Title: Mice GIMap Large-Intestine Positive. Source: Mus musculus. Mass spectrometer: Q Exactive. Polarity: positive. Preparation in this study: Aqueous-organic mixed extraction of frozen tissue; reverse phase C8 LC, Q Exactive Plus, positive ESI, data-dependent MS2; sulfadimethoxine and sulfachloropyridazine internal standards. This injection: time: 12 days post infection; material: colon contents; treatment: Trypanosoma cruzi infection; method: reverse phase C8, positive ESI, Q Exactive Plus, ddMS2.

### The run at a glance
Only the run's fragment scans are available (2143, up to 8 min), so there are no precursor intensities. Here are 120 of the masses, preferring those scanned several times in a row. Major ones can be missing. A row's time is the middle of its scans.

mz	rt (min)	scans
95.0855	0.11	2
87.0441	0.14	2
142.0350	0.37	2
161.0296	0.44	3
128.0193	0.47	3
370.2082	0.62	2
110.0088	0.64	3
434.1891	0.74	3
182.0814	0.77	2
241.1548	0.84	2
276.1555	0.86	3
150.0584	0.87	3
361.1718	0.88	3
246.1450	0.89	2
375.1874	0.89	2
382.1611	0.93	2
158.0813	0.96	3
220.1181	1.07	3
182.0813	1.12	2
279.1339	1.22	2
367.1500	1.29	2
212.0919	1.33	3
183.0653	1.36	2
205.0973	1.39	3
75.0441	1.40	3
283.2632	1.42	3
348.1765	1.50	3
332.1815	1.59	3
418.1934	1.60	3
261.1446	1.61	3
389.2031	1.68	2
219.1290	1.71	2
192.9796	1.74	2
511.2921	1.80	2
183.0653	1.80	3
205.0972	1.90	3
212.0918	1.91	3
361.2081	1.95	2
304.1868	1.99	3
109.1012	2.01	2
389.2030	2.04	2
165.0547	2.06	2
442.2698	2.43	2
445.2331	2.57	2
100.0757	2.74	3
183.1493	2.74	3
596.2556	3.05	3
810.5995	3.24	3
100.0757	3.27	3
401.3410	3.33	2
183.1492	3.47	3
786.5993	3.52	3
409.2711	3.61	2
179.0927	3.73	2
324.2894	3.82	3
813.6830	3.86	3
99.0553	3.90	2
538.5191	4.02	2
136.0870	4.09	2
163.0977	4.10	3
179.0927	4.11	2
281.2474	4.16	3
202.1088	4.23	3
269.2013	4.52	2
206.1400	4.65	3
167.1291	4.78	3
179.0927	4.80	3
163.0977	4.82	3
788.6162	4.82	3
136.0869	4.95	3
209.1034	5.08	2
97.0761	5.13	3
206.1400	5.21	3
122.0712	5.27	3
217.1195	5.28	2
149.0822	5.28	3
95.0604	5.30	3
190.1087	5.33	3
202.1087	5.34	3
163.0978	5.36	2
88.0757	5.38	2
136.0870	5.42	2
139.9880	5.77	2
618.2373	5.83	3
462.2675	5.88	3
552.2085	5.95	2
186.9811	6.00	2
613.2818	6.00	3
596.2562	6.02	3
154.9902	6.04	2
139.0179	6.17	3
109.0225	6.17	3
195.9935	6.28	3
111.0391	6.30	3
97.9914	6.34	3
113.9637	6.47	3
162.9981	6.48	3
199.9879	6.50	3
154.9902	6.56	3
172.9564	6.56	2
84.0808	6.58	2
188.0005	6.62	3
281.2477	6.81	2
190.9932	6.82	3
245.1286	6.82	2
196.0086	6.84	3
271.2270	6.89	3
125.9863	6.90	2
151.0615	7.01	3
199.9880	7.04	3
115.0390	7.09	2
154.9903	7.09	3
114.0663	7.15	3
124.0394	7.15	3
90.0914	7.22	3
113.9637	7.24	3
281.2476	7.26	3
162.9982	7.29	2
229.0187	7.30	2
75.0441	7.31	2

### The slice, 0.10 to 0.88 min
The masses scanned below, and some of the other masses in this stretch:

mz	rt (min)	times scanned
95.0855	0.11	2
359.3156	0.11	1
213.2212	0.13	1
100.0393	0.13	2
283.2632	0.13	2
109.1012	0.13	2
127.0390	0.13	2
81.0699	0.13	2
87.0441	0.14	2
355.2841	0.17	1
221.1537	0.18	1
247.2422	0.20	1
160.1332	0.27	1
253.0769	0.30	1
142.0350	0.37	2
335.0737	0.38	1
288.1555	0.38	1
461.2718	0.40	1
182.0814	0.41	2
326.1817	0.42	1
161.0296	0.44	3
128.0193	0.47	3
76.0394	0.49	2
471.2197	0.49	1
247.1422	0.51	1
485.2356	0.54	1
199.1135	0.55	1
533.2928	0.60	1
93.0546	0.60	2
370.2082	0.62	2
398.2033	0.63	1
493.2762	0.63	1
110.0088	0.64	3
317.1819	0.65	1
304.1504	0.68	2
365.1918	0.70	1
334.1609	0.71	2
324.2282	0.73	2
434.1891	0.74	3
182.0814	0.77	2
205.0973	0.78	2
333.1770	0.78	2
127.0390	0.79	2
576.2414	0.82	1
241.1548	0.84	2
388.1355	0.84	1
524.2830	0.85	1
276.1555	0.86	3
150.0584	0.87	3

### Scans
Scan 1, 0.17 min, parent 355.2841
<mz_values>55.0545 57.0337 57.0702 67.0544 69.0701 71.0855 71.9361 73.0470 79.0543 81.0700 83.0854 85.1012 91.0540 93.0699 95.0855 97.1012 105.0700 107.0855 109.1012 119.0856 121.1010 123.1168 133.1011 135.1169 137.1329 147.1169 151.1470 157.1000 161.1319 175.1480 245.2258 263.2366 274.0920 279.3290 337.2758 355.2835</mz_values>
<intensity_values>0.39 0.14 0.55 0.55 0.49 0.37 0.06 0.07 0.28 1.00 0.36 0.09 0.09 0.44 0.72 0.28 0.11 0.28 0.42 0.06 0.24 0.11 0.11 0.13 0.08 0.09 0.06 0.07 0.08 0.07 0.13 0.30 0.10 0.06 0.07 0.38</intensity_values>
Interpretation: Likely formula C21H38O4 ([M+H]+, ion C21H39O4+). Estimated probability 0.93. Class: Fatty Acyls.
Assigned peaks: m/z 355.2835 C21H39O4+ precursor; m/z 263.2366 C18H31O+ (C3H8O3 lost); m/z 245.2258 C18H29+; m/z 175.1480 C13H19+; m/z 161.1319 C12H17+; m/z 147.1169 C11H15+; m/z 137.1329 C10H17+; m/z 135.1169 C10H15+; m/z 133.1011 C10H13+; m/z 123.1168 C9H15+; m/z 121.1010 C9H13+; m/z 119.0856 C9H11+; m/z 109.1012 C8H13+; m/z 107.0855 C8H11+; m/z 105.0700 C8H9+; m/z 97.1012 C7H13+; m/z 95.0855 C7H11+; m/z 93.0699 C7H9+; m/z 91.0540 C7H7+; m/z 85.1012 C6H13+; m/z 83.0854 C6H11+; m/z 81.0700 C6H9+; m/z 79.0543 C6H7+; m/z 71.0855 C5H11+; m/z 69.0701 C5H9+; m/z 67.0544 C5H7+; m/z 57.0702 C4H9+; m/z 57.0337 C3H5O+; m/z 55.0545 C4H7+

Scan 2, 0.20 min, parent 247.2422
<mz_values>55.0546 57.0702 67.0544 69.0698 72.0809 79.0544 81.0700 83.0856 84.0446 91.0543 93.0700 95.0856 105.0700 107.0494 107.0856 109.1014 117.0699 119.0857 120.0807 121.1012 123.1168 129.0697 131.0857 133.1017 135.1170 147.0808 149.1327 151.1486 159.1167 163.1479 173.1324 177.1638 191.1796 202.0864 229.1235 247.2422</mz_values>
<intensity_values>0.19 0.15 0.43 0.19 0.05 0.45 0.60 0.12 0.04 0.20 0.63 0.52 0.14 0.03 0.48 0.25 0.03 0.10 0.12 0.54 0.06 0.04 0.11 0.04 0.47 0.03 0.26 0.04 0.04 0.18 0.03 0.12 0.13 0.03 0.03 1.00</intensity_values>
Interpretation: Precursor ion composition C18H31+; no structure assigned.
Assigned peaks: m/z 247.2422 C18H31+ precursor; m/z 191.1796 C14H23+ (C4H8 lost); m/z 177.1638 C13H21+ (C5H10 lost); m/z 163.1479 C12H19+ (C6H12 lost); m/z 151.1486 C11H19+ (C7H12 lost); m/z 149.1327 C11H17+ (C7H14 lost); m/z 135.1170 C10H15+; m/z 133.1017 C10H13+; m/z 123.1168 C9H15+; m/z 121.1012 C9H13+; m/z 119.0857 C9H11+; m/z 109.1014 C8H13+; m/z 107.0856 C8H11+; m/z 105.0700 C8H9+; m/z 95.0856 C7H11+; m/z 93.0700 C7H9+; m/z 91.0543 C7H7+; m/z 83.0856 C6H11+; m/z 81.0700 C6H9+; m/z 79.0544 C6H7+; m/z 69.0698 C5H9+; m/z 67.0544 C5H7+; m/z 57.0702 C4H9+; m/z 55.0546 C4H7+

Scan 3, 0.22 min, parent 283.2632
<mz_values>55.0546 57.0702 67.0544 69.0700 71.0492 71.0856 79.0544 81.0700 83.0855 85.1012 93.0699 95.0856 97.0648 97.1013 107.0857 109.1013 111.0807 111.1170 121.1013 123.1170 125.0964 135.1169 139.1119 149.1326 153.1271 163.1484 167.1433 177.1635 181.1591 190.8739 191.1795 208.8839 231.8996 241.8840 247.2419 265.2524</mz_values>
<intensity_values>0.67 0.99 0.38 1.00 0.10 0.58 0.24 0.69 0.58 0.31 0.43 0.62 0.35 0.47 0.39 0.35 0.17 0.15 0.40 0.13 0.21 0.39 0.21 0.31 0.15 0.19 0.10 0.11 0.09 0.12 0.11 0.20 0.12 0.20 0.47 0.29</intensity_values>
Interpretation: Lipid FA 18:1 (C18H34O2, [M+H]+), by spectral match. Double-bond position and branching are not determined.
Assigned peaks: m/z 265.2524 C18H33O+ (H2O lost); m/z 247.2419 C18H31+ (2 H2O lost); m/z 181.1591 C12H21O+; m/z 167.1433 C11H19O+; m/z 153.1271 C10H17O+; m/z 149.1326 C11H17+; m/z 139.1119 C9H15O+; m/z 135.1169 C10H15+; m/z 125.0964 C8H13O+; m/z 123.1170 C9H15+; m/z 121.1013 C9H13+; m/z 111.1170 C8H15+; m/z 111.0807 C7H11O+; m/z 109.1013 C8H13+; m/z 107.0857 C8H11+; m/z 97.1013 C7H13+; m/z 97.0648 C6H9O+; m/z 95.0856 C7H11+; m/z 93.0699 C7H9+; m/z 85.1012 C6H13+; m/z 83.0855 C6H11+; m/z 81.0700 C6H9+; m/z 79.0544 C6H7+; m/z 71.0856 C5H11+; m/z 69.0700 C5H9+; m/z 67.0544 C5H7+; m/z 57.0702 C4H9+; m/z 55.0546 C4H7+

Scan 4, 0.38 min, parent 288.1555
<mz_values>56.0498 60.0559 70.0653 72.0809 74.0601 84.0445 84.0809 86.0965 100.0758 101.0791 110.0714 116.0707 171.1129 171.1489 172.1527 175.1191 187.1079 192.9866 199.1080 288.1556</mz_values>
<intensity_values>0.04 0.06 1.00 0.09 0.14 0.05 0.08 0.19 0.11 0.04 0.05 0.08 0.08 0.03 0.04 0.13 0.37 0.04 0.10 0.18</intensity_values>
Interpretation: Likely formula C12H21N3O5 ([M+H]+, ion C12H22N3O5+). Estimated probability 0.99.
Assigned peaks: m/z 288.1556 C12H22N3O5+ precursor; m/z 199.1080 C9H15N2O3+ (C3H7NO2 lost); m/z 187.1079 C8H15N2O3+; m/z 171.1129 C8H15N2O2+; m/z 116.0707 C5H10NO2+; m/z 110.0714 C5H8N3+; m/z 100.0758 C5H10NO+; m/z 86.0965 C5H12N+; m/z 84.0809 C5H10N+; m/z 84.0445 C4H6NO+; m/z 74.0601 C3H8NO+; m/z 72.0809 C4H10N+; m/z 70.0653 C4H8N+

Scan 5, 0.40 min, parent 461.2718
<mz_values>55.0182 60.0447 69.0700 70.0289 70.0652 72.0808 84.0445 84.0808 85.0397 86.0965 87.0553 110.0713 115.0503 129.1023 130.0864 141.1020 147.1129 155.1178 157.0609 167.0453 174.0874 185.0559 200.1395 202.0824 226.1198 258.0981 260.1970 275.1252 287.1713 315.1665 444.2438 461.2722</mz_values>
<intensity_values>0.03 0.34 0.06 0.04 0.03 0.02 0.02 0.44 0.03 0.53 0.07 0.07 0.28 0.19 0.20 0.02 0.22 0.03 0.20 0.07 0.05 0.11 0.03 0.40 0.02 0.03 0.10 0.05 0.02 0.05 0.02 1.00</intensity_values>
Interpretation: Likely formula C19H36N6O7 ([M+H]+, ion C19H37N6O7+). Estimated probability 0.92. Class: Polypeptides.
Assigned peaks: m/z 461.2722 C19H37N6O7+ precursor; m/z 315.1665 C13H23N4O5+; m/z 260.1970 C12H26N3O3+; m/z 258.0981 C11H16NO6+; m/z 202.0824 C7H12N3O4+; m/z 200.1395 C9H18N3O2+; m/z 185.0559 C7H9N2O4+; m/z 174.0874 C6H12N3O3+; m/z 167.0453 C7H7N2O3+; m/z 157.0609 C6H9N2O3+; m/z 155.1178 C8H15N2O+; m/z 147.1129 C6H15N2O2+; m/z 130.0864 C6H12NO2+; m/z 129.1023 C6H13N2O+; m/z 115.0503 C4H7N2O2+; m/z 110.0713 C5H8N3+; m/z 87.0553 C3H7N2O+; m/z 86.0965 C5H12N+; m/z 85.0397 C3H5N2O+; m/z 84.0808 C5H10N+; m/z 70.0652 C4H8N+; m/z 70.0289 C3H4NO+; m/z 69.0700 C5H9+; m/z 60.0447 C2H6NO+; m/z 55.0182 C3H3O+

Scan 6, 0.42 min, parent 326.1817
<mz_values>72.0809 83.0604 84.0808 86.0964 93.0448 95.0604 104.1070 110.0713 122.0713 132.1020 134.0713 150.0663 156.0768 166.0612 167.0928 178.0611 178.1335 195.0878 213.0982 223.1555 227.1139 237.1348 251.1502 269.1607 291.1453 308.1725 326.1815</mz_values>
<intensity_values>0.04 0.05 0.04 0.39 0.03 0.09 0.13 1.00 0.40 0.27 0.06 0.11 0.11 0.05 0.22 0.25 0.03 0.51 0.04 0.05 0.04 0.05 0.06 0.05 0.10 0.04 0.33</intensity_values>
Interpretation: Likely formula C14H23N5O4 ([M+H]+, ion C14H24N5O4+). Estimated probability 0.95. Class: Polypeptides.
Assigned peaks: m/z 326.1815 C14H24N5O4+ precursor; m/z 291.1453 C14H19N4O3+ (H2O + NH3 lost); m/z 269.1607 C12H21N4O3+ (C2H3NO lost); m/z 251.1502 C12H19N4O2+ (C2H5NO2 lost); m/z 237.1348 C11H17N4O2+ (C3H7NO2 lost); m/z 227.1139 C9H15N4O3+ (C5H9NO lost); m/z 223.1555 C11H19N4O+; m/z 213.0982 C8H13N4O3+; m/z 195.0878 C8H11N4O2+; m/z 178.0611 C8H8N3O2+; m/z 167.0928 C7H11N4O+; m/z 166.0612 C7H8N3O2+; m/z 156.0768 C6H10N3O2+; m/z 150.0663 C7H8N3O+; m/z 134.0713 C7H8N3+; m/z 132.1020 C6H14NO2+; m/z 122.0713 C6H8N3+; m/z 110.0713 C5H8N3+; m/z 104.1070 C5H14NO+; m/z 95.0604 C5H7N2+; m/z 86.0964 C5H12N+; m/z 84.0808 C5H10N+; m/z 83.0604 C4H7N2+

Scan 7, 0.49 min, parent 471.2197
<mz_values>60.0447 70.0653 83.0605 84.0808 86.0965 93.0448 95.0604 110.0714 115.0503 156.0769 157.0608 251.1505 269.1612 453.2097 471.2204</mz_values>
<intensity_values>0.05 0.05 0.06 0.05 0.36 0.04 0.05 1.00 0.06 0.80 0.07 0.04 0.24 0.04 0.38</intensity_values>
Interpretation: Likely formula C19H30N6O8 ([M+H]+, ion C19H31N6O8+). Estimated probability 0.88. Class: Polypeptides.
Assigned peaks: m/z 471.2204 C19H31N6O8+ precursor; m/z 269.1612 C12H21N4O3+; m/z 251.1505 C12H19N4O2+; m/z 157.0608 C6H9N2O3+; m/z 156.0769 C6H10N3O2+; m/z 115.0503 C4H7N2O2+; m/z 110.0714 C5H8N3+; m/z 95.0604 C5H7N2+; m/z 93.0448 C5H5N2+; m/z 86.0965 C5H12N+; m/z 84.0808 C5H10N+; m/z 83.0605 C4H7N2+; m/z 70.0653 C4H8N+; m/z 60.0447 C2H6NO+
Possible structures for C19H30N6O8 [M+H]+ (probability): CC(C)CC(NC(=O)C(CC(=O)O)NC(=O)C(N)CO)C(=O)NC(Cc1cnc[nH]1)C(=O)O (in silico) (5%); CCC(C)C(NC(=O)C(CC(=O)O)NC(=O)C(N)CO)C(=O)NC(Cc1cnc[nH]1)C(=O)O (in silico) (5%); something else (90%)

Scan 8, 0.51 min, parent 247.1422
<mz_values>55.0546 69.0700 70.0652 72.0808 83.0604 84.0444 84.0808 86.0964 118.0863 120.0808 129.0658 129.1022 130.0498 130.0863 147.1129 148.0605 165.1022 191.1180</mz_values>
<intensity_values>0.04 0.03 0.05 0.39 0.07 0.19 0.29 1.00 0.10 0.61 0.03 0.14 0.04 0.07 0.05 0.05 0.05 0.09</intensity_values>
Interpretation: By mass alone: 165.1022 C9H13N2O+, 130.0863 C6H12NO2+, 129.1022 C6H13N2O+, 120.0808 C8H10N+, 118.0863 C5H12NO2+, 86.0964 C5H12N+, 84.0808 C5H10N+, 84.0444 C4H6NO+, 83.0604 C4H7N2+, 72.0808 C4H10N+, 70.0652 C4H8N+. Commonly read as 120.0808 (phenylalanine immonium), 86.0964 (leucine or isoleucine immonium), 84.0808 (lysine or pipecolate immonium), though other structures fit.

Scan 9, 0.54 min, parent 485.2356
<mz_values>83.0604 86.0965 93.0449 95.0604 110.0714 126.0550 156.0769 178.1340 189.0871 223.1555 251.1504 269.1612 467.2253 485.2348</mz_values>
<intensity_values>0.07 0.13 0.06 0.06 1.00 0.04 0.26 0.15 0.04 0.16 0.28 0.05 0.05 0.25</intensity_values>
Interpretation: Likely formula C20H32N6O8 ([M+H]+, ion C20H33N6O8+). Estimated probability 0.96.
Assigned peaks: m/z 485.2348 C20H33N6O8+ precursor; m/z 467.2253 C20H31N6O7+ (H2O lost); m/z 269.1612 C12H21N4O3+; m/z 251.1504 C12H19N4O2+; m/z 223.1555 C11H19N4O+; m/z 178.1340 C10H16N3+; m/z 156.0769 C6H10N3O2+; m/z 110.0714 C5H8N3+; m/z 95.0604 C5H7N2+; m/z 93.0449 C5H5N2+; m/z 86.0965 C5H12N+; m/z 83.0604 C4H7N2+
Possible structures for C20H32N6O8 [M+H]+ (probability): CC(C)CC(NC(=O)C(N)Cc1cnc[nH]1)C(=O)NC(C(=O)NC(CC(=O)O)C(=O)O)C(C)O (in silico) (9%); CCC(C)C(NC(=O)C(N)Cc1cnc[nH]1)C(=O)NC(C(=O)NC(CC(=O)O)C(=O)O)C(C)O (in silico) (4%); something else (87%)

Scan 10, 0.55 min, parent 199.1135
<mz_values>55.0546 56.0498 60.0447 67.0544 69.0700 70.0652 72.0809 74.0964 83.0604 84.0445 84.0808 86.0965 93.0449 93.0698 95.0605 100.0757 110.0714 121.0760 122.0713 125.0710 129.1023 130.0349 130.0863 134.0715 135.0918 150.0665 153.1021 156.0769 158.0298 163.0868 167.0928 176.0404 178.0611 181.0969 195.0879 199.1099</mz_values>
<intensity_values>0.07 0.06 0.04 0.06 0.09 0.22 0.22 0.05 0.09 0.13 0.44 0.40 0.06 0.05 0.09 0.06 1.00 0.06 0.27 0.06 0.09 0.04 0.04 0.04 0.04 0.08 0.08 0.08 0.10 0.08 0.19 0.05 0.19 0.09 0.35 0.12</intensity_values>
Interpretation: By mass alone: 69.0700 C5H9+, 67.0544 C5H7+, 55.0546 C4H7+.

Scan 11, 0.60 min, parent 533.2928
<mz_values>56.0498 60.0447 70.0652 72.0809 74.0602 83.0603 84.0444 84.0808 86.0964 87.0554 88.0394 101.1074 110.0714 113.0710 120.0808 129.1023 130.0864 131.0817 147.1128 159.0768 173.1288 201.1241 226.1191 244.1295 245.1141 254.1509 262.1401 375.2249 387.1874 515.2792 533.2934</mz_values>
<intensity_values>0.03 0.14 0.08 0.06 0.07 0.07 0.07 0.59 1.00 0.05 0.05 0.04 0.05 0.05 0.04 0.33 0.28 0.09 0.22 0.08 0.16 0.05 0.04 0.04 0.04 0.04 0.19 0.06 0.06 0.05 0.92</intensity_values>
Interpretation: Likely formula C22H40N6O9 ([M+H]+, ion C22H41N6O9+). Estimated probability 0.98.
Assigned peaks: m/z 533.2934 C22H41N6O9+ precursor; m/z 387.1874 C16H27N4O7+; m/z 375.2249 C16H31N4O6+; m/z 262.1401 C10H20N3O5+; m/z 226.1191 C10H16N3O3+; m/z 201.1241 C9H17N2O3+; m/z 173.1288 C8H17N2O2+; m/z 159.0768 C6H11N2O3+; m/z 147.1128 C6H15N2O2+; m/z 131.0817 C5H11N2O2+; m/z 130.0864 C6H12NO2+; m/z 129.1023 C6H13N2O+; m/z 113.0710 C5H9N2O+; m/z 110.0714 C5H8N3+; m/z 88.0394 C3H6NO2+; m/z 87.0554 C3H7N2O+; m/z 86.0964 C5H12N+; m/z 84.0808 C5H10N+; m/z 84.0444 C4H6NO+; m/z 83.0603 C4H7N2+; m/z 74.0602 C3H8NO+; m/z 72.0809 C4H10N+; m/z 70.0652 C4H8N+; m/z 60.0447 C2H6NO+
Possible structures for C22H40N6O9 [M+H]+ (probability): CC(C)CC(NC(=O)C(CO)NC(=O)C(C)N)C(=O)NC(CC(=O)O)C(=O)NC(CCCCN)C(=O)O (in silico) (15%); something else (85%)

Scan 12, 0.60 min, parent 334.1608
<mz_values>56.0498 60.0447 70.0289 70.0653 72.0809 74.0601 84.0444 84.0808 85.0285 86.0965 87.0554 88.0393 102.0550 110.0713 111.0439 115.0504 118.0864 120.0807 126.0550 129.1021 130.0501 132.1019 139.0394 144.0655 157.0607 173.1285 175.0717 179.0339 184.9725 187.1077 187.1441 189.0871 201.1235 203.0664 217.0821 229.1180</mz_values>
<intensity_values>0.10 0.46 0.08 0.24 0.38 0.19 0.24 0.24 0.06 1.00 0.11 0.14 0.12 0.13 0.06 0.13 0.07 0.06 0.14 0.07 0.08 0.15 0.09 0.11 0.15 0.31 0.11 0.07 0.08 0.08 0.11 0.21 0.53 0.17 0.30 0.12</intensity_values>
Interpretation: Likely formula C13H23N3O7 ([M+H]+, ion C13H24N3O7+). Estimated probability 0.98.
Assigned peaks: m/z 229.1180 C10H17N2O4+; m/z 217.0821 C8H13N2O5+; m/z 203.0664 C7H11N2O5+; m/z 201.1235 C9H17N2O3+; m/z 189.0871 C7H13N2O4+; m/z 187.1441 C9H19N2O2+; m/z 187.1077 C8H15N2O3+; m/z 179.0339 C9H7O4+; m/z 175.0717 C6H11N2O4+; m/z 173.1285 C8H17N2O2+; m/z 157.0607 C6H9N2O3+; m/z 144.0655 C6H10NO3+; m/z 139.0394 C7H7O3+; m/z 132.1019 C6H14NO2+; m/z 130.0501 C5H8NO3+; m/z 129.1021 C6H13N2O+; m/z 126.0550 C6H8NO2+; m/z 120.0807 C8H10N+; m/z 118.0864 C5H12NO2+; m/z 115.0504 C4H7N2O2+; m/z 111.0439 C6H7O2+; m/z 110.0713 C5H8N3+; m/z 102.0550 C4H8NO2+; m/z 88.0393 C3H6NO2+; m/z 87.0554 C3H7N2O+; m/z 86.0965 C5H12N+; m/z 85.0285 C4H5O2+; m/z 84.0808 C5H10N+; m/z 84.0444 C4H6NO+; m/z 74.0601 C3H8NO+; m/z 72.0809 C4H10N+; m/z 70.0653 C4H8N+; m/z 70.0289 C3H4NO+; m/z 60.0447 C2H6NO+; m/z 56.0498 C3H6N+
Possible structures for C13H23N3O7 [M+H]+ (probability): Ser-Glu-Val, CC(C)C(NC(=O)C(CCC(=O)O)NC(=O)C(N)CO)C(=O)O (11%); Glu-Val-Ser, CC(C)C(NC(=O)C(N)CCC(=O)O)C(=O)NC(CO)C(=O)O (3%); something else (86%)

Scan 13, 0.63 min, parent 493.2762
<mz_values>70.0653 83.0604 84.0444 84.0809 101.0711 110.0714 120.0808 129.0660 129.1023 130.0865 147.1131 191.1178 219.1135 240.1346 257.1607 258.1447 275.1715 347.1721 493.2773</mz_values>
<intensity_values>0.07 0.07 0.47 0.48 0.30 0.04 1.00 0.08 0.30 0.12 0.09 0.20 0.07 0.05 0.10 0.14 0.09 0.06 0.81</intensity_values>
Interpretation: Likely formula C23H36N6O6 ([M+H]+, ion C23H37N6O6+). Estimated probability 0.75. Class: Polypeptides.
Assigned peaks: m/z 493.2773 C23H37N6O6+ precursor; m/z 347.1721 C17H23N4O4+; m/z 275.1715 C11H23N4O4+; m/z 258.1447 C11H20N3O4+; m/z 257.1607 C11H21N4O3+; m/z 240.1346 C11H18N3O3+; m/z 219.1135 C12H15N2O2+; m/z 191.1178 C11H15N2O+; m/z 147.1131 C6H15N2O2+; m/z 130.0865 C6H12NO2+; m/z 129.1023 C6H13N2O+; m/z 129.0660 C5H9N2O2+; m/z 120.0808 C8H10N+; m/z 110.0714 C5H8N3+; m/z 101.0711 C4H9N2O+; m/z 84.0809 C5H10N+; m/z 84.0444 C4H6NO+; m/z 83.0604 C4H7N2+; m/z 70.0653 C4H8N+

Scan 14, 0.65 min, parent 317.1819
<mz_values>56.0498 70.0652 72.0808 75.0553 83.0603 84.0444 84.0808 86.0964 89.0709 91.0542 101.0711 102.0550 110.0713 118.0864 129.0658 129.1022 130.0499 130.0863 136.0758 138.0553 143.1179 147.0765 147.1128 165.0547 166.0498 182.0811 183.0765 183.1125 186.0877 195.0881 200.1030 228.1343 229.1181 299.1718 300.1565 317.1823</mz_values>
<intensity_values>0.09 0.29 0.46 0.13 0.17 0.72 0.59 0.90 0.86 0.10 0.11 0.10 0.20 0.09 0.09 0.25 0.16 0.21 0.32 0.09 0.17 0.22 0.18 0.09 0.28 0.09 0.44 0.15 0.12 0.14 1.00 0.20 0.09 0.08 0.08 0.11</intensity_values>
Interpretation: [M+H]+ of C13H24N4O5; a weak lead is Ala-Gln-Val, CC(N)C(=O)NC(CCC(N)=O)C(=O)NC(C(=O)O)C(C)C or something close to it. Estimated probability 0.52.
Assigned peaks: m/z 317.1823 C13H25N4O5+ precursor; m/z 300.1565 C13H22N3O5+ (NH3 lost); m/z 299.1718 C13H23N4O4+ (H2O lost); m/z 229.1181 C10H17N2O4+ (C3H8N2O lost); m/z 228.1343 C10H18N3O3+ (C3H7NO2 lost); m/z 200.1030 C8H14N3O3+; m/z 195.0881 C10H13NO3+•; m/z 186.0877 C7H12N3O3+; m/z 183.1125 C9H15N2O2+; m/z 183.0765 C8H11N2O3+; m/z 182.0811 C9H12NO3+; m/z 166.0498 C8H8NO3+; m/z 165.0547 C9H9O3+; m/z 147.1128 C6H15N2O2+; m/z 147.0765 C5H11N2O3+; m/z 143.1179 C7H15N2O+; m/z 138.0553 C7H8NO2+; m/z 136.0758 C8H10NO+; m/z 130.0863 C6H12NO2+; m/z 130.0499 C5H8NO3+; m/z 129.1022 C6H13N2O+; m/z 129.0658 C5H9N2O2+; m/z 118.0864 C5H12NO2+; m/z 110.0713 C5H8N3+; m/z 102.0550 C4H8NO2+; m/z 101.0711 C4H9N2O+; m/z 91.0542 C7H7+; m/z 89.0709 C3H9N2O+; m/z 86.0964 C5H12N+; m/z 84.0808 C5H10N+; m/z 84.0444 C4H6NO+; m/z 83.0603 C4H7N2+; m/z 75.0553 C2H7N2O+; m/z 72.0808 C4H10N+; m/z 70.0652 C4H8N+; m/z 56.0498 C3H6N+

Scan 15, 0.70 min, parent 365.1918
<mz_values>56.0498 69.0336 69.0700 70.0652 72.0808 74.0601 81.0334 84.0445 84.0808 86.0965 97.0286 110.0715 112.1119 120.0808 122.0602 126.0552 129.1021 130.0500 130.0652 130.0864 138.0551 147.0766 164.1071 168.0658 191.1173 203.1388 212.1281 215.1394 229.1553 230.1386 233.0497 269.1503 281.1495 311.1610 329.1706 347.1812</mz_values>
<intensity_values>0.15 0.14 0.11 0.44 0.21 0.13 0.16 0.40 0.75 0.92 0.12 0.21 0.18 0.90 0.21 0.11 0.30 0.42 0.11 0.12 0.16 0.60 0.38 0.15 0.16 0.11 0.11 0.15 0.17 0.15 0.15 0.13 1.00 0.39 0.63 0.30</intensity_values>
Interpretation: Likely formula C15H28N2O8 ([M+H]+, ion C15H29N2O8+). Estimated probability 0.74.
Assigned peaks: m/z 347.1812 C15H27N2O7+ (H2O lost); m/z 329.1706 C15H25N2O6+ (2 H2O lost); m/z 311.1610 C15H23N2O5+ (3 H2O lost); m/z 281.1495 C14H21N2O4+; m/z 269.1503 C13H21N2O4+; m/z 230.1386 C11H20NO4+; m/z 229.1553 C11H21N2O3+; m/z 215.1394 C10H19N2O3+; m/z 212.1281 C11H18NO3+; m/z 203.1388 C9H19N2O3+; m/z 191.1173 C11H15N2O+; m/z 168.0658 C8H10NO3+; m/z 164.1071 C10H14NO+; m/z 147.0766 C5H11N2O3+; m/z 138.0551 C7H8NO2+; m/z 130.0864 C6H12NO2+; m/z 130.0652 C9H8N+; m/z 130.0500 C5H8NO3+; m/z 129.1021 C6H13N2O+; m/z 126.0552 C6H8NO2+; m/z 122.0602 C7H8NO+; m/z 120.0808 C8H10N+; m/z 112.1119 C7H14N+; m/z 97.0286 C5H5O2+; m/z 86.0965 C5H12N+; m/z 84.0808 C5H10N+; m/z 84.0445 C4H6NO+; m/z 81.0334 C5H5O+; m/z 74.0601 C3H8NO+; m/z 72.0808 C4H10N+; m/z 70.0652 C4H8N+; m/z 69.0700 C5H9+; m/z 69.0336 C4H5O+; m/z 56.0498 C3H6N+

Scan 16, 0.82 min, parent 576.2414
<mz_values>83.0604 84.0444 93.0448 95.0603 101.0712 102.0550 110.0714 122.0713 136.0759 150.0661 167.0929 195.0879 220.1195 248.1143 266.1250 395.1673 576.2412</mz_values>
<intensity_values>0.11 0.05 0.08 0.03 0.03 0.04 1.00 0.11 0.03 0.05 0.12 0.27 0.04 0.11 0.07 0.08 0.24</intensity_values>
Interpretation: Likely formula C25H33N7O9 ([M+H]+, ion C25H34N7O9+). Estimated probability 0.96. Class: Polypeptides.
Assigned peaks: m/z 576.2412 C25H34N7O9+ precursor; m/z 395.1673 C16H23N6O6+; m/z 266.1250 C11H16N5O3+; m/z 248.1143 C11H14N5O2+; m/z 195.0879 C8H11N4O2+; m/z 167.0929 C7H11N4O+; m/z 150.0661 C7H8N3O+; m/z 122.0713 C6H8N3+; m/z 110.0714 C5H8N3+; m/z 93.0448 C5H5N2+; m/z 84.0444 C4H6NO+; m/z 83.0604 C4H7N2+
Possible structures for C25H33N7O9 [M+H]+ (probability): CC(NC(=O)CNC(=O)C(N)Cc1cnc[nH]1)C(=O)NC(CCC(=O)O)C(=O)NC(Cc1ccc(O)cc1)C(=O)O (in silico) (18%); something else (82%)

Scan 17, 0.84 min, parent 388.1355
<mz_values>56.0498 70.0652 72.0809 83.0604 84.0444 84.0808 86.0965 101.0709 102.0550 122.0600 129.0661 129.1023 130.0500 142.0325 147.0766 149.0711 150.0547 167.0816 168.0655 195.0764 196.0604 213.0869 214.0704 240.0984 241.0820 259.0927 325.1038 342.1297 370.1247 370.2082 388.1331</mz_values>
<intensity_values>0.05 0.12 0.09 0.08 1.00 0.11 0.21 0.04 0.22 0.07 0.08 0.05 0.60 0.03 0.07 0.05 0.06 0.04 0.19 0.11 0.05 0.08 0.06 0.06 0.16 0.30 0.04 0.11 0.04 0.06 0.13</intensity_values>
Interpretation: The ion is C15H22N3O9+. Estimated probability 0.93. Class: Carboxylic acids and derivatives.
Assigned peaks: m/z 388.1331 C15H22N3O9+ precursor; m/z 342.1297 C14H20N3O7+ (CH2O2 lost); m/z 259.0927 C10H15N2O6+; m/z 241.0820 C10H13N2O5+; m/z 240.0984 C10H14N3O4+; m/z 214.0704 C9H12NO5+; m/z 213.0869 C9H13N2O4+; m/z 196.0604 C9H10NO4+; m/z 195.0764 C9H11N2O3+; m/z 168.0655 C8H10NO3+; m/z 167.0816 C8H11N2O2+; m/z 150.0547 C8H8NO2+; m/z 149.0711 C8H9N2O+; m/z 147.0766 C5H11N2O3+; m/z 130.0500 C5H8NO3+; m/z 129.1023 C6H13N2O+; m/z 129.0661 C5H9N2O2+; m/z 122.0600 C7H8NO+; m/z 102.0550 C4H8NO2+; m/z 101.0709 C4H9N2O+; m/z 86.0965 C5H12N+; m/z 84.0808 C5H10N+; m/z 84.0444 C4H6NO+; m/z 83.0604 C4H7N2+; m/z 72.0809 C4H10N+; m/z 70.0652 C4H8N+; m/z 56.0498 C3H6N+

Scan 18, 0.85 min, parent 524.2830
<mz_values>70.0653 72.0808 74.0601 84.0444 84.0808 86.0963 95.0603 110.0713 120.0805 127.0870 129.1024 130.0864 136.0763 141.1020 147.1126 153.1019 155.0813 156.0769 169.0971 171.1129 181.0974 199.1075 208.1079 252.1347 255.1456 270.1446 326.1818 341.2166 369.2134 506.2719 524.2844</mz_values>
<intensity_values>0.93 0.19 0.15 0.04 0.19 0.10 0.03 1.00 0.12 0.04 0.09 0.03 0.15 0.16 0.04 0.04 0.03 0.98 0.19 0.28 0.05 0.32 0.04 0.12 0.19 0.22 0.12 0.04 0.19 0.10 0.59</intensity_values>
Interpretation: Likely formula C23H37N7O7 ([M+H]+, ion C23H38N7O7+). Estimated probability 0.91. Class: Polypeptides.
Assigned peaks: m/z 524.2844 C23H38N7O7+ precursor; m/z 506.2719 C23H36N7O6+ (H2O lost); m/z 369.2134 C17H29N4O5+; m/z 326.1818 C14H24N5O4+; m/z 270.1446 C12H20N3O4+; m/z 255.1456 C11H19N4O3+; m/z 252.1347 C12H18N3O3+; m/z 208.1079 C10H14N3O2+; m/z 199.1075 C9H15N2O3+; m/z 181.0974 C9H13N2O2+; m/z 171.1129 C8H15N2O2+; m/z 169.0971 C8H13N2O2+; m/z 156.0769 C6H10N3O2+; m/z 141.1020 C7H13N2O+; m/z 136.0763 C8H10NO+; m/z 129.1024 C6H13N2O+; m/z 127.0870 C6H11N2O+; m/z 120.0805 C8H10N+; m/z 110.0713 C5H8N3+; m/z 86.0963 C5H12N+; m/z 84.0808 C5H10N+; m/z 74.0601 C3H8NO+; m/z 72.0808 C4H10N+; m/z 70.0653 C4H8N+
Possible structures for C23H37N7O7 [M+H]+ (probability): CC(NC(=O)C1CCCN1C(=O)C(N)C(C)O)C(=O)NC(C(=O)NC(Cc1cnc[nH]1)C(=O)O)C(C)C (in silico) (18%); something else (82%)

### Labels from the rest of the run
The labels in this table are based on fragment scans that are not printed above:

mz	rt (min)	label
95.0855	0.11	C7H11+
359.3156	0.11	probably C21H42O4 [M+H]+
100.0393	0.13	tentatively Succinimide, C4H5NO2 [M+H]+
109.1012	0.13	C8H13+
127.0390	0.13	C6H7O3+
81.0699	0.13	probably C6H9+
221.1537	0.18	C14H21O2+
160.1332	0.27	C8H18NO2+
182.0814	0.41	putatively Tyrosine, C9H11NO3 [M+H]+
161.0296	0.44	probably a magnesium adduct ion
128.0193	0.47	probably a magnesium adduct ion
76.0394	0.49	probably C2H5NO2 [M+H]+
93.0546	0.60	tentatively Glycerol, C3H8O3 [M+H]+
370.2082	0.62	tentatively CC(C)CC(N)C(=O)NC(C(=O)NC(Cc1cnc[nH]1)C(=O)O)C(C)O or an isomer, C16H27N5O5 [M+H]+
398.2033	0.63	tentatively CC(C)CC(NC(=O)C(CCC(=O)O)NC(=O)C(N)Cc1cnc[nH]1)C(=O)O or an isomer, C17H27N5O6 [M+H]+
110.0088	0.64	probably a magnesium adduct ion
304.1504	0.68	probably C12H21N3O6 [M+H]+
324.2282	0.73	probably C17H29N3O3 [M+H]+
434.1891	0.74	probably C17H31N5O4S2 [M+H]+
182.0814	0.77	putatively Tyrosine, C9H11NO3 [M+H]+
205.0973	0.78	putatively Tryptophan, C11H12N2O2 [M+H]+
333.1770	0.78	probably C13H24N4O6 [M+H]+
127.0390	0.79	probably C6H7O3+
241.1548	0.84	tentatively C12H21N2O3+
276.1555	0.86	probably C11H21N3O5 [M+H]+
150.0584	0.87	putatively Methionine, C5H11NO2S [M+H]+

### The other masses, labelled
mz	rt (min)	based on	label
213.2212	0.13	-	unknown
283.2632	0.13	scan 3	putatively FA 18:1, C18H34O2 [M+H]+
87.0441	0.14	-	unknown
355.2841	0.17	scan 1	probably C21H38O4 [M+H]+
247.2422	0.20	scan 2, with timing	probably [M+H-2H2O]+ of the molecule that gives 283.2632 (putatively FA 18:1)
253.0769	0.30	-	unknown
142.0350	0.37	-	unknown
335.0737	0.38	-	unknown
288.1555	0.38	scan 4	probably C12H21N3O5 [M+H]+
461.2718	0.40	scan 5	probably C19H36N6O7 [M+H]+
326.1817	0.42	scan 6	probably C14H23N5O4 [M+H]+
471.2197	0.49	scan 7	probably C19H30N6O8 [M+H]+
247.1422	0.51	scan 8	unknown
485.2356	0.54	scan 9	probably C20H32N6O8 [M+H]+
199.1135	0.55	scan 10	unknown
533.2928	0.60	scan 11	probably C22H40N6O9 [M+H]+
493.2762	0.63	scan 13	probably C23H36N6O6 [M+H]+
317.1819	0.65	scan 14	tentatively Ala-Gln-Val or an isomer, C13H24N4O5 [M+H]+
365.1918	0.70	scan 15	probably C15H28N2O8 [M+H]+
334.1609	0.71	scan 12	probably C13H23N3O7 [M+H]+
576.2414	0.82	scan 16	probably C25H33N7O9 [M+H]+
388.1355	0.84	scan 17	C15H22N3O9+
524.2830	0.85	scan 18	probably C23H37N7O7 [M+H]+

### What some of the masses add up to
- At 0.13 min, 2 masses probably come from one molecule, putatively FA 18:1 (C18H34O2): 283.2632 [M+H]+ and 247.2422 [M+H-2H2O]+.